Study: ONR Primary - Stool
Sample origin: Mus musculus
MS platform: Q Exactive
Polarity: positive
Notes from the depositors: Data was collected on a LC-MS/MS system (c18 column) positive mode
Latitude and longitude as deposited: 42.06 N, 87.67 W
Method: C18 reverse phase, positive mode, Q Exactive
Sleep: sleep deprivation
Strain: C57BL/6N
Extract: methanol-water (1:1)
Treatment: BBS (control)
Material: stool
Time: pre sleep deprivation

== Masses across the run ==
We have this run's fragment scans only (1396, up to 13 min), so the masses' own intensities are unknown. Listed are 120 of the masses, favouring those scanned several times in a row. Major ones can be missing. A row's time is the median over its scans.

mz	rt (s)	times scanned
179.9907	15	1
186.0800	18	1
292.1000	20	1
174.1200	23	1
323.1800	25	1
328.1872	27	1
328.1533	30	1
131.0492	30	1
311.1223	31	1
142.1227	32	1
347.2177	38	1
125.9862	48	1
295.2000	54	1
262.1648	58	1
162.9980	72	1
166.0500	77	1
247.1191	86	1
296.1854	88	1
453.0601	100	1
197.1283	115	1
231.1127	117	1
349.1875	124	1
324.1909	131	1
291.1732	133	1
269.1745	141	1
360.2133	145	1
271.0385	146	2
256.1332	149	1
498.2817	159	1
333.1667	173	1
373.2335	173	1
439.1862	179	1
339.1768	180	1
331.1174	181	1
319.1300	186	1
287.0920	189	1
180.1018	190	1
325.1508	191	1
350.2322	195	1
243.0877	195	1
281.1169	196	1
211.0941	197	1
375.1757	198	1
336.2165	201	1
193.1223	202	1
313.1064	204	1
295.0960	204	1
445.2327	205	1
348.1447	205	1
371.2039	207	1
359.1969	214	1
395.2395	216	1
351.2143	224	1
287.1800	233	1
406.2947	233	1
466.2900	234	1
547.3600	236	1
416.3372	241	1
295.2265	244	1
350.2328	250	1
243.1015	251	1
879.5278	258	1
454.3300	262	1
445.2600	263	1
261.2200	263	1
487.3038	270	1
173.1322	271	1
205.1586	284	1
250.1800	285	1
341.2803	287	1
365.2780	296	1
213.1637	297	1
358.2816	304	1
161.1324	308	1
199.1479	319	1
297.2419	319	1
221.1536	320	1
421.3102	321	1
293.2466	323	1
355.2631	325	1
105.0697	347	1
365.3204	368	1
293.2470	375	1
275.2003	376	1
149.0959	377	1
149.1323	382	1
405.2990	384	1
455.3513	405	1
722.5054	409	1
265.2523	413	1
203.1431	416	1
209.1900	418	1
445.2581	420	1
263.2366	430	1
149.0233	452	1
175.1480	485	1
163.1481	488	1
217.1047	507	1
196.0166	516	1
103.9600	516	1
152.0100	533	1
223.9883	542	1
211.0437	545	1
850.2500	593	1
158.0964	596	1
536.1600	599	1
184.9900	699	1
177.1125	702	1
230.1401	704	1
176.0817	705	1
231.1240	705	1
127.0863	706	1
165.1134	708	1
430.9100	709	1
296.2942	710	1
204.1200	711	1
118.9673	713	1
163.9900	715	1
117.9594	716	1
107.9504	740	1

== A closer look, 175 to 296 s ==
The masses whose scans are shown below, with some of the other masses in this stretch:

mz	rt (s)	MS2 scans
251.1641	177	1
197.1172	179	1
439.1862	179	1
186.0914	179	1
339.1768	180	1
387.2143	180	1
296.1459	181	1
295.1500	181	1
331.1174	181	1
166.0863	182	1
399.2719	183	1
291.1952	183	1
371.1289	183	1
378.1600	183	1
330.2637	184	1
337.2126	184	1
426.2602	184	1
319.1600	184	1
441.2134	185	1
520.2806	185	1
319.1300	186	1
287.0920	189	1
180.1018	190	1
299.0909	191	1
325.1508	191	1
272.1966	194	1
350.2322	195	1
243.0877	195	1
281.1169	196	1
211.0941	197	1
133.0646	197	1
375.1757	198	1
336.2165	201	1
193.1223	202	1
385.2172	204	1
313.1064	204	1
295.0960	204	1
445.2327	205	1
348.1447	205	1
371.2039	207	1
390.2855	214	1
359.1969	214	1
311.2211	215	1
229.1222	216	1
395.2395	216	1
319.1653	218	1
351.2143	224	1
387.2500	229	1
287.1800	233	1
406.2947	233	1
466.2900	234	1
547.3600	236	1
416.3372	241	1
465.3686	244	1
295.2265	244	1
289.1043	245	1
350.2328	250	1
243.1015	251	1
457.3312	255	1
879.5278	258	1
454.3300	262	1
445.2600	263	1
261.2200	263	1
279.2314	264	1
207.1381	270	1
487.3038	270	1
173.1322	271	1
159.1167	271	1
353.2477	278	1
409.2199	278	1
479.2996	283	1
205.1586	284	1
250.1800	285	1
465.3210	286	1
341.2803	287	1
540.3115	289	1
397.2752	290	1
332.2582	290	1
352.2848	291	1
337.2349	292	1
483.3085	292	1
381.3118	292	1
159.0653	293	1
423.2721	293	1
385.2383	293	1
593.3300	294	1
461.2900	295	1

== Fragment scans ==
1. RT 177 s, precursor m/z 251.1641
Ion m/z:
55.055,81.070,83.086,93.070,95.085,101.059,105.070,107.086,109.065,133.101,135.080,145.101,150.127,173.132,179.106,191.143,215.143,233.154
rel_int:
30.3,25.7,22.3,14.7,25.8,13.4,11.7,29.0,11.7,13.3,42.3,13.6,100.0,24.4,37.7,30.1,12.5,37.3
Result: Losses from the precursor: H2O to 233.154, 2 H2O to 215.143, C2H4O2 to 191.143. Low-mass fragments fit 173.132 C13H17+, 145.101 C11H13+, 133.101 C10H13+, 109.065 C7H9O+, 107.086 C8H11+, 105.070 C8H9+, 101.059 C5H9O2+, 95.085 C7H11+, 93.070 C7H9+, 83.086 C6H11+, 81.070 C6H9+, 55.055 C4H7+.

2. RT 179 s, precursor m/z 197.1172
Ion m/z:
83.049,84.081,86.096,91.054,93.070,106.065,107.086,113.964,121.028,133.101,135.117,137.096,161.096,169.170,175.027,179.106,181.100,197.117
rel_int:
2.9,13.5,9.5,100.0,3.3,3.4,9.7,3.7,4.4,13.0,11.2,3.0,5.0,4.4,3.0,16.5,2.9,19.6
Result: Losses from the precursor: H2O to 179.106, CH2O2 + H2O to 133.101. Low-mass fragments fit 135.117 C10H15+, 133.101 C10H13+, 107.086 C8H11+, 91.054 C7H7+, 86.096 C5H12N+. Commonly read as 91.054 (benzyl or tropylium), though other structures fit.

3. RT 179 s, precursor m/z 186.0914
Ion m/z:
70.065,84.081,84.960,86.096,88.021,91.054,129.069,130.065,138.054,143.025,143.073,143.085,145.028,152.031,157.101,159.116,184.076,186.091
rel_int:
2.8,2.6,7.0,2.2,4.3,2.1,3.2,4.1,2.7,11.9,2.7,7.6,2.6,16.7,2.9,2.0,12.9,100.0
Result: Losses from the precursor: HNCO to 143.085. Low-mass fragments fit 143.085 C11H11+, 130.065 C9H8N+, 129.069 C10H9+, 91.054 C7H7+. Commonly read as 130.065 (indole methylene), though other structures fit.

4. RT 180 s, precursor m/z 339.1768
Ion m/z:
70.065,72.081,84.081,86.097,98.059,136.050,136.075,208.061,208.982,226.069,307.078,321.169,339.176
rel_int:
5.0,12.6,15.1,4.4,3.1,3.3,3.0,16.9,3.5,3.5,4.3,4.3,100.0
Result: Low-mass fragments fit 86.097 C5H12N+, 84.081 C5H10N+, 72.081 C4H10N+, 70.065 C4H8N+. Commonly read as 86.097 (leucine or isoleucine immonium), 84.081 (lysine or pipecolate immonium), 70.065 (proline immonium), though other structures fit.

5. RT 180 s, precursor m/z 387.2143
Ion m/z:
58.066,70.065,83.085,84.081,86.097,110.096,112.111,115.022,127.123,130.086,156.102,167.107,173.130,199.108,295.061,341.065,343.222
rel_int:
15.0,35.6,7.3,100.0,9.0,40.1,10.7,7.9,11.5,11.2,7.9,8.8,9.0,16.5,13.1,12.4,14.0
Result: Low-mass fragments fit 167.107 C10H15O2+, 156.102 C8H14NO2+, 130.086 C6H12NO2+, 127.123 C7H15N2+, 110.096 C7H12N+, 86.097 C5H12N+, 84.081 C5H10N+, 83.085 C6H11+, 70.065 C4H8N+, 58.066 C3H8N+. Commonly read as 84.081 (lysine or pipecolate immonium), 70.065 (proline immonium), though other structures fit.

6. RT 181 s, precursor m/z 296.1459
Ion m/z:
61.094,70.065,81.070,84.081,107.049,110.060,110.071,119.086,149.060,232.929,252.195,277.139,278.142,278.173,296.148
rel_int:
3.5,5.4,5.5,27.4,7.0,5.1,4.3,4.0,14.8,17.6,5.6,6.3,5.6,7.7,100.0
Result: Best ion formula, uncertain: C19H22NS+. This scan alone may not settle the call.

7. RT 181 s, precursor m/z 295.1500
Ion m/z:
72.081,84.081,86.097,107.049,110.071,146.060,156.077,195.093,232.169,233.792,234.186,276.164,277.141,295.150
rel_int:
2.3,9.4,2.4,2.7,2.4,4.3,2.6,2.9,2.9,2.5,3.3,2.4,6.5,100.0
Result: Low-mass fragments fit 156.077 C6H10N3O2+, 110.071 C5H8N3+, 86.097 C5H12N+, 84.081 C5H10N+, 72.081 C4H10N+. Commonly read as 110.071 (histidine immonium), 86.097 (leucine or isoleucine immonium), 84.081 (lysine or pipecolate immonium), though other structures fit.

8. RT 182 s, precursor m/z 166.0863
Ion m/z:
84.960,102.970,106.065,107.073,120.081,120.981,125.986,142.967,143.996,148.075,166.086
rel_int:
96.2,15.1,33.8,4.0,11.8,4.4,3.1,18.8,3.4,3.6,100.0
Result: Ion C9H12NO2+, likely [M+H]+ of C9H11NO2; structure open.

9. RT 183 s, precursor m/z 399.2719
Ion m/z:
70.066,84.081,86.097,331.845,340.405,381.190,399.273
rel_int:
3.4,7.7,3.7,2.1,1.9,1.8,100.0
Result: Low-mass fragments fit 86.097 C5H12N+, 84.081 C5H10N+, 70.066 C4H8N+. Commonly read as 86.097 (leucine or isoleucine immonium), 84.081 (lysine or pipecolate immonium), 70.066 (proline immonium), though other structures fit.

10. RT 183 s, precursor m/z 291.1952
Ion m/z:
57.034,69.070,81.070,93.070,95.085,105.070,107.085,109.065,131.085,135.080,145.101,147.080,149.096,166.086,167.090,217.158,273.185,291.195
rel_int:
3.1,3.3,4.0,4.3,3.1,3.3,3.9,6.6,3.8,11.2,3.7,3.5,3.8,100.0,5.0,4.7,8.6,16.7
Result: The ion is C18H27O3+. Some main peaks are unassigned, so the spectrum may be mixed.

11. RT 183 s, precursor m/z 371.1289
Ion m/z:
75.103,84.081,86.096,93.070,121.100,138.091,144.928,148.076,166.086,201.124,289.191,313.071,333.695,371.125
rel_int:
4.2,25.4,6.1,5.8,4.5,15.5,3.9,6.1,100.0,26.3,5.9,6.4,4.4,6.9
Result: Low-mass fragments fit 138.091 C8H12NO+, 93.070 C7H9+, 86.096 C5H12N+, 84.081 C5H10N+. Commonly read as 84.081 (lysine or pipecolate immonium), though other structures fit. Ranked ion formulas (unconfirmed): C12H23N2O11+ 0.44.

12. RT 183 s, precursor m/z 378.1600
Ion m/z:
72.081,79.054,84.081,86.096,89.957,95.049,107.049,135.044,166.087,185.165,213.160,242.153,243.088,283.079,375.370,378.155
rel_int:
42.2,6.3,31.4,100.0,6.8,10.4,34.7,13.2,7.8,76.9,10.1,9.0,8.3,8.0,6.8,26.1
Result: Low-mass fragments fit 166.087 C9H12NO2+, 107.049 C7H7O+, 95.049 C6H7O+, 86.096 C5H12N+, 84.081 C5H10N+, 79.054 C6H7+, 72.081 C4H10N+. Commonly read as 86.096 (leucine or isoleucine immonium), 84.081 (lysine or pipecolate immonium), though other structures fit.

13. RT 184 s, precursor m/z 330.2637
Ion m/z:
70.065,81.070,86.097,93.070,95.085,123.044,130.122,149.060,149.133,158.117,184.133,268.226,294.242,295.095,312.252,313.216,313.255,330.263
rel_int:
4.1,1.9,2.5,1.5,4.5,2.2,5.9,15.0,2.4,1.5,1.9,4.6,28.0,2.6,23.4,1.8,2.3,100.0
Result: Ion C18H36NO4+, likely [M+H]+ of C18H35NO4; structure open.
Annotated peaks: 70.065: C4H8N+; 81.070: C6H9+; 86.097: C5H12N+; 93.070: C7H9+; 95.085: C7H11+; 123.044: C7H7O2+; 130.122: C7H16NO+; 149.060: C9H9O2+; 149.133: C11H17+; 158.117: C8H16NO2+; 184.133: C10H18NO2+; 294.242: C18H32NO2+; 312.252: C18H34NO3+; 330.263: precursor
Chance of each structure for C18H35NO4 [M+H]+: CC1NC(CCCCCCCCCC(O)CC(=O)O)CCC1O 0.06; CC(O)C1CCC(CCCCCCCCCC(O)CC(=O)O)N1 0.04; other 0.90

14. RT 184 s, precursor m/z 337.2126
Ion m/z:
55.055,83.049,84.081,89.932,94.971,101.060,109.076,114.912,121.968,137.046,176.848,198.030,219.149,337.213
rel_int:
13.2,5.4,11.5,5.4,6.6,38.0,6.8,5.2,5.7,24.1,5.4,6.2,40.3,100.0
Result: Best ion formula, uncertain: C18H29N2O4+. This scan alone may not settle the call.
Annotated peaks: 55.055: C4H7+; 83.049: C5H7O+; 84.081: C5H10N+; 101.060: C5H9O2+; 109.076: C6H9N2+; 219.149: C13H19N2O+; 337.213: precursor

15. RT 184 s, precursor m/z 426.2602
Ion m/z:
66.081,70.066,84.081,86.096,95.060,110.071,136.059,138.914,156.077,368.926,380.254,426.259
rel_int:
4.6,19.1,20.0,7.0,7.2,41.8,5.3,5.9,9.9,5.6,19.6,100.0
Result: Ranked ion formulas (unconfirmed): C21H36N3O6+ 0.71. The first would be C21H35N3O6 as [M+H]+. Under C21H36N3O6+: fragments: 380.254 C20H34N3O4+, 156.077 C6H10N3O2+, 110.071 C5H8N3+, 95.060 C5H7N2+, 86.096 C5H12N+, 84.081 C5H10N+, 70.066 C4H8N+.

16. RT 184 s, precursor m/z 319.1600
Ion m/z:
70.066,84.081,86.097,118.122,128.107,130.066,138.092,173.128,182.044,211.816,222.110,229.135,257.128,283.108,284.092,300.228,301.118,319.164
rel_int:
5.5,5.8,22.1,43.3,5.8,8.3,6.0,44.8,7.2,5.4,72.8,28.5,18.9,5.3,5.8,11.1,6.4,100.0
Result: Low-mass fragments fit 173.128 C8H17N2O2+, 138.092 C8H12NO+, 130.066 C9H8N+, 128.107 C7H14NO+, 118.122 C6H16NO+, 86.097 C5H12N+, 84.081 C5H10N+, 70.066 C4H8N+. Commonly read as 86.097 (leucine or isoleucine immonium), though other structures fit.

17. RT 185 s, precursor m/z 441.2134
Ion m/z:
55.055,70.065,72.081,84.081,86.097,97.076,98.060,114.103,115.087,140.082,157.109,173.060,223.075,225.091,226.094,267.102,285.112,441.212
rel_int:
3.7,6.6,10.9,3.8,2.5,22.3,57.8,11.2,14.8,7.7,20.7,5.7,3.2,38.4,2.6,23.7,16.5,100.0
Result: Ion C23H29N4O5+, likely [M+H]+ of C23H28N4O5; structure open.
Annotated peaks: 55.055: C4H7+; 70.065: C4H8N+; 72.081: C4H10N+; 84.081: C5H10N+; 86.097: C5H12N+; 97.076: C5H9N2+; 98.060: C5H8NO+; 114.103: C5H12N3+; 115.087: C5H11N2O+; 140.082: C6H10N3O+; 157.109: C6H13N4O+; 173.060: C11H9O2+; 223.075: C15H11O2+; 225.091: C15H13O2+; 267.102: C17H15O3+; 285.112: C17H17O4+; 441.212: precursor
Chance of each structure for C23H28N4O5 [M+H]+: N=C(N)NCCCCNC(=O)C1c2cc(CCC(=O)O)ccc2OC1c1ccc(O)cc1 (in silico) 0.13; N=C(N)NCCCCNC(=O)C1C(c2ccc(O)cc2)C(C(=O)O)C1c1ccc(O)cc1 (in silico) 0.03; other 0.84

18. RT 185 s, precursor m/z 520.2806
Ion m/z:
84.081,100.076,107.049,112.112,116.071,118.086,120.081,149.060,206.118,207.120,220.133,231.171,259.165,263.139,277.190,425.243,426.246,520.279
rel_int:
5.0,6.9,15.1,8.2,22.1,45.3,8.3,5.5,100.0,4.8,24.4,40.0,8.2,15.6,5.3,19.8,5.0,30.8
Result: Best ion formula, uncertain: C30H38N3O5+. This scan alone may not settle the call.
Annotated peaks: 84.081: C5H10N+; 100.076: C5H10NO+; 107.049: C7H7O+; 112.112: C7H14N+; 116.071: C5H10NO2+; 118.086: C5H12NO2+; 120.081: C8H10N+; 149.060: C9H9O2+; 206.118: C12H16NO2+; 220.133: C13H18NO2+; 231.171: C11H23N2O3+; 259.165: C12H23N2O4+; 263.139: C14H19N2O3+; 425.243: C25H33N2O4+; 520.279: precursor

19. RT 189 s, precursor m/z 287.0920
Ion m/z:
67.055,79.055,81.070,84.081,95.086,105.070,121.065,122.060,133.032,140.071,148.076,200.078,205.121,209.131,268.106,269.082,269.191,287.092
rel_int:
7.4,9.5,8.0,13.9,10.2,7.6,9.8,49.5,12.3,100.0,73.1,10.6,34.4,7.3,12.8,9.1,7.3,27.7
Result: Low-mass fragments fit 140.071 C7H10NO2+, 121.065 C8H9O+, 105.070 C8H9+, 84.081 C5H10N+, 81.070 C6H9+, 79.055 C6H7+, 67.055 C5H7+.

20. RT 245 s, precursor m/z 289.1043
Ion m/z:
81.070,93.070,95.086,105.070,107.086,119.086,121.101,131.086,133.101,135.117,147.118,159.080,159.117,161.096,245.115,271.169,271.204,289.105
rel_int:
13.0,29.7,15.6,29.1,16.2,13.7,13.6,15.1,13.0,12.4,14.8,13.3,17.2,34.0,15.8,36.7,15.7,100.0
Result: Best ion formula, uncertain: C14H18NaO5+.
Annotated peaks: 81.070: C6H9+; 93.070: C7H9+; 95.086: C7H11+; 105.070: C8H9+; 107.086: C8H11+; 119.086: C9H11+; 121.101: C9H13+; 131.086: C10H11+; 133.101: C10H13+; 135.117: C10H15+; 147.118: C11H15+; 159.080: C11H11O+; 159.117: C12H15+; 161.096: C11H13O+; 245.115: C13H18NaO3+; 289.105: precursor

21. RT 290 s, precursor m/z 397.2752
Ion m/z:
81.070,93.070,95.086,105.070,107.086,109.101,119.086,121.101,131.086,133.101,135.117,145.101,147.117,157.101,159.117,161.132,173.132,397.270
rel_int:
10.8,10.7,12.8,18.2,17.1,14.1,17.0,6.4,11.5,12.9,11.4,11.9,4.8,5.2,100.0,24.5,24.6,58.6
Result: Low-mass fragments fit 173.132 C13H17+, 161.132 C12H17+, 159.117 C12H15+, 157.101 C12H13+, 145.101 C11H13+, 135.117 C10H15+, 133.101 C10H13+, 131.086 C10H11+, 121.101 C9H13+, 119.086 C9H11+, 109.101 C8H13+, 107.086 C8H11+, 105.070 C8H9+, 95.086 C7H11+, 93.070 C7H9+, 81.070 C6H9+. Ranked ion formulas (unconfirmed): C23H41O3S+ 0.43.

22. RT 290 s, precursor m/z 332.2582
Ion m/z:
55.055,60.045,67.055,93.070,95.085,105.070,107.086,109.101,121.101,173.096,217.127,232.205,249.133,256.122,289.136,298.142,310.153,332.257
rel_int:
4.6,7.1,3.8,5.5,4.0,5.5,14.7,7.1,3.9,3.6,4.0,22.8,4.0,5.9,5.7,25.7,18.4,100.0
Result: Best ion formula, uncertain: C21H34NO2+.
Annotated peaks: 55.055: C4H7+; 60.045: C2H6NO+; 67.055: C5H7+; 93.070: C7H9+; 95.085: C7H11+; 105.070: C8H9+; 107.086: C8H11+; 109.101: C8H13+; 121.101: C9H13+; 173.096: C12H13O+; 232.205: C16H26N+; 332.257: precursor
Chance of each structure for C21H30O2 [M+NH4]+: Avarol, CC1=CCCC2C1(C)CCC(C)C2(C)Cc1cc(O)ccc1O 0.10; other 0.90

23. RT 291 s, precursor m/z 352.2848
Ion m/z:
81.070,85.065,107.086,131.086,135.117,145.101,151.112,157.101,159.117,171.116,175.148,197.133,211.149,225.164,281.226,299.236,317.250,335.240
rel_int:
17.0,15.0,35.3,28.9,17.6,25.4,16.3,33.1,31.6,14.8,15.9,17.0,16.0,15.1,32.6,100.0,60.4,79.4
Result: Ion C21H38NO3+, likely [M+NH4]+ of C21H34O3; structure open.
Annotated peaks: 81.070: C6H9+; 85.065: C5H9O+; 107.086: C8H11+; 131.086: C10H11+; 135.117: C10H15+; 145.101: C11H13+; 151.112: C10H15O+; 157.101: C12H13+; 159.117: C12H15+; 171.116: C13H15+; 175.148: C13H19+; 281.226: C21H29+; 299.236: C21H31O+
Chance of each structure for C21H34O3 [M+NH4]+: 5alpha-pregnan-3alpha,11beta-diol-20-one, CC(=O)C1CCC2C3CCC4CC(O)CCC4(C)C3C(O)CC12C 0.14; CC(=O)C1CCC2C3CC(O)C4CC(O)CCC4(C)C3CCC12C 0.10; 3alpha,12alpha-Dihydroxy-5beta-pregnan-20-one, CC(=O)C1CCC2C3CCC4CC(O)CCC4(C)C3CC(O)C12C 0.04; CC(=O)C1(O)CCC2C3CCC4CC(O)CCC4(C)C3CCC21C 0.04; other 0.68

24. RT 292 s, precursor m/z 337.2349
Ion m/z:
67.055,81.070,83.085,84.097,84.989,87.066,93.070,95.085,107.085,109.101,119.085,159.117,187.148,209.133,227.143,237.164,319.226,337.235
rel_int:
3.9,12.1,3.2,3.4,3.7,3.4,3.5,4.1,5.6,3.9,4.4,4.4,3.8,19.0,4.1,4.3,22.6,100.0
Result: Ion C18H34NaO4+, likely [M+Na]+ of C18H34O4; structure open.

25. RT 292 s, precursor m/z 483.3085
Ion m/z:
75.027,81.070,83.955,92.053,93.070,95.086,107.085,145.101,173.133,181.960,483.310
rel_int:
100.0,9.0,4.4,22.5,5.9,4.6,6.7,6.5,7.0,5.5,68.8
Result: Best ion formula, uncertain: C30H43O5+. This scan alone may not settle the call. Some main peaks are unassigned, so the spectrum may be mixed.

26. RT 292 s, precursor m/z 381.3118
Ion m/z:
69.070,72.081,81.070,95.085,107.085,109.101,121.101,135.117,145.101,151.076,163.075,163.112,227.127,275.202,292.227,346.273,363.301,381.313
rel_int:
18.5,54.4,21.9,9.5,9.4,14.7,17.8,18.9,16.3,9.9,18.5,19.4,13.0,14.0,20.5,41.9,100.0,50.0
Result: Ion C22H41N2O3+, likely [M+H]+ of C22H40N2O3; structure open.
Annotated peaks: 69.070: C5H9+; 72.081: C4H10N+; 81.070: C6H9+; 95.085: C7H11+; 107.085: C8H11+; 109.101: C8H13+; 121.101: C9H13+; 135.117: C10H15+; 145.101: C11H13+; 151.076: C9H11O2+; 163.075: C10H11O2+; 163.112: C11H15O+; 292.227: C18H30NO2+; 346.273: C22H36NO2+; 363.301: C22H39N2O2+; 381.313: precursor
Chance of each structure for C22H40N2O3 [M+H]+: CCCCCC(O)C=CC1CCC(=O)C1CCCCC(=O)NCCCCN (in silico) 0.10; other 0.90

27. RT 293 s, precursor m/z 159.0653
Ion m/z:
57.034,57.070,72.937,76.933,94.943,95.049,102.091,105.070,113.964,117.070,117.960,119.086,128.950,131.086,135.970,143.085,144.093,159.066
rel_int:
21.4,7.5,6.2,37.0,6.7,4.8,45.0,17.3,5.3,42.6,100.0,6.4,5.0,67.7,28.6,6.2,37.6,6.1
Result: Reads as inorganic or metal-containing ion. This scan alone may not settle the call.

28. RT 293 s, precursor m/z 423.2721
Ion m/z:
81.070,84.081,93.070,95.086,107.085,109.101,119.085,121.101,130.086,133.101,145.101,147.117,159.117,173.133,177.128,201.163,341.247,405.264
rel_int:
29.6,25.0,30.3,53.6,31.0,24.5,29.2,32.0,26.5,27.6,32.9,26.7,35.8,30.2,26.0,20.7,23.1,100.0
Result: Low-mass fragments fit 173.133 C13H17+, 159.117 C12H15+, 147.117 C11H15+, 145.101 C11H13+, 133.101 C10H13+, 130.086 C6H12NO2+, 121.101 C9H13+, 119.085 C9H11+, 109.101 C8H13+, 107.085 C8H11+, 95.086 C7H11+, 93.070 C7H9+, 84.081 C5H10N+, 81.070 C6H9+. Commonly read as 84.081 (lysine or pipecolate immonium), though other structures fit.

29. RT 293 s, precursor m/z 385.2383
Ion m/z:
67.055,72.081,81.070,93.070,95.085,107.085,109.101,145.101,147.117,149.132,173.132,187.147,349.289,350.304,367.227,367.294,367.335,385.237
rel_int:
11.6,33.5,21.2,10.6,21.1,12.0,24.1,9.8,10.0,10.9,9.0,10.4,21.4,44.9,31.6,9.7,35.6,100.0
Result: The ion is C24H33O4+. This scan alone may not settle the call.
Annotated peaks: 67.055: C5H7+; 81.070: C6H9+; 93.070: C7H9+; 95.085: C7H11+; 107.085: C8H11+; 109.101: C8H13+; 145.101: C11H13+; 147.117: C11H15+; 149.132: C11H17+; 173.132: C13H17+; 187.147: C14H19+; 367.227: C24H31O3+; 385.237: precursor
Chance of each structure: Dehydrocholic acid, CC(CCC(=O)O)C1CCC2C3C(=O)CC4CC(=O)CCC4(C)C3CC(=O)C12C as [M+H-H2O]+ 0.29; CC(CCC(=O)O)C1CCC2C3C=CC4=CC(=O)C5OC5C4(C)C3CCC12C as [M+H]+ 0.04; other 0.67

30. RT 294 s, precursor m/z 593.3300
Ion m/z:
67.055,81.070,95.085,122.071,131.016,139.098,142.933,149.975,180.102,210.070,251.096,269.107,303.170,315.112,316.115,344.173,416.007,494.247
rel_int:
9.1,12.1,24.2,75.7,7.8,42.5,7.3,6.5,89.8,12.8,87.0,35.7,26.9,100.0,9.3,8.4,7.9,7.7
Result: Low-mass fragments fit 139.098 C6H11N4+, 122.071 C6H8N3+, 95.085 C7H11+, 81.070 C6H9+, 67.055 C5H7+.

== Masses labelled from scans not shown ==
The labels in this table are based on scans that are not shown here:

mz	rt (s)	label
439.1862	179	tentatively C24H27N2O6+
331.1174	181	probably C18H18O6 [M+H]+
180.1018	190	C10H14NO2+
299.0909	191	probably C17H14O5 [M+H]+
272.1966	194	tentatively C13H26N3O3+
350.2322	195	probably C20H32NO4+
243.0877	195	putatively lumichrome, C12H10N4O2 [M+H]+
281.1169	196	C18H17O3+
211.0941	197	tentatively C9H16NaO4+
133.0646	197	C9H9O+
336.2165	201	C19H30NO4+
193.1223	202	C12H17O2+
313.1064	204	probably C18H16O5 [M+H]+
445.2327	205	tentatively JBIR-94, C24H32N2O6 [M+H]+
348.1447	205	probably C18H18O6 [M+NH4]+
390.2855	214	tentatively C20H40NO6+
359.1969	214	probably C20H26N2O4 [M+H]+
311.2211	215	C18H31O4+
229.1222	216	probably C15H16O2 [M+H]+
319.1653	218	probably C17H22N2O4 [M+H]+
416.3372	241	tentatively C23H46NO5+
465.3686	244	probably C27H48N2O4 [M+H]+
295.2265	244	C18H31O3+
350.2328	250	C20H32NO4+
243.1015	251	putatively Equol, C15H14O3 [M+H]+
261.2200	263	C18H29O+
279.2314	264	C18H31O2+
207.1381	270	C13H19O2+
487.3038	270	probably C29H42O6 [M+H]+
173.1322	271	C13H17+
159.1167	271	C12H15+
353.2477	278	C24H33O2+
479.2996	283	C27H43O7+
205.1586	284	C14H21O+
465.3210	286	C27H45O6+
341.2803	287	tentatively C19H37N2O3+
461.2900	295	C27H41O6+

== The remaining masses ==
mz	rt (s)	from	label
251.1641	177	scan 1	unassigned
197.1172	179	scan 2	unassigned
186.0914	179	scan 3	unassigned
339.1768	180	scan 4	unassigned
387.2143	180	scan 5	unassigned
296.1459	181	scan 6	tentatively C19H22NS+
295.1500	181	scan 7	unassigned
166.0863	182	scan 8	probably C9H11NO2 [M+H]+
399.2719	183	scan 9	unassigned
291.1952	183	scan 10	probably C18H27O3+ (the spectrum may be mixed)
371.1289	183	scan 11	unassigned
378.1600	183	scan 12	unassigned
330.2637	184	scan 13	probably C18H35NO4 [M+H]+
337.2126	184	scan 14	tentatively C18H29N2O4+
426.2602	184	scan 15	unassigned
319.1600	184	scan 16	unassigned
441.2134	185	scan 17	probably C23H28N4O5 [M+H]+
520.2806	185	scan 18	tentatively C30H38N3O5+
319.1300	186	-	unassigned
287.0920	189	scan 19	unassigned
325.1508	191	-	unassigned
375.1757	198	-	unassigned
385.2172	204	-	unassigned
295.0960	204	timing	probably [M+H-H2O]+ of the molecule that gives 313.1064 (C18H16O5)
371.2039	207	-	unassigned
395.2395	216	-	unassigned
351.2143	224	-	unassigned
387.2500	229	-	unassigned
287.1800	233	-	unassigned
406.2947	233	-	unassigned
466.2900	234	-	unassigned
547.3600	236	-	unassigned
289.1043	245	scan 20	tentatively C14H18NaO5+
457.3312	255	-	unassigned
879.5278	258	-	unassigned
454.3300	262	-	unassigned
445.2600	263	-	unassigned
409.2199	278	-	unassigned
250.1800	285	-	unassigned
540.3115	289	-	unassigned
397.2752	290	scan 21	unassigned
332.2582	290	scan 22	tentatively C21H34NO2+
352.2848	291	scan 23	probably C21H34O3 [M+NH4]+
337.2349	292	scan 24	probably C18H34O4 [M+Na]+
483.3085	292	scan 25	tentatively C30H43O5+ (the spectrum may be mixed)
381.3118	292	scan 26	probably C22H40N2O3 [M+H]+
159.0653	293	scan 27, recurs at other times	probably an inorganic or metal-containing ion (perhaps background, or a peak's tail)
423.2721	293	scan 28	unassigned
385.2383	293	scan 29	probably C24H33O4+
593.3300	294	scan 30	unassigned

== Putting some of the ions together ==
- At 204 s, 2 masses probably come from one molecule, C18H16O5: 313.1064 [M+H]+ and 295.0960 [M+H-H2O]+.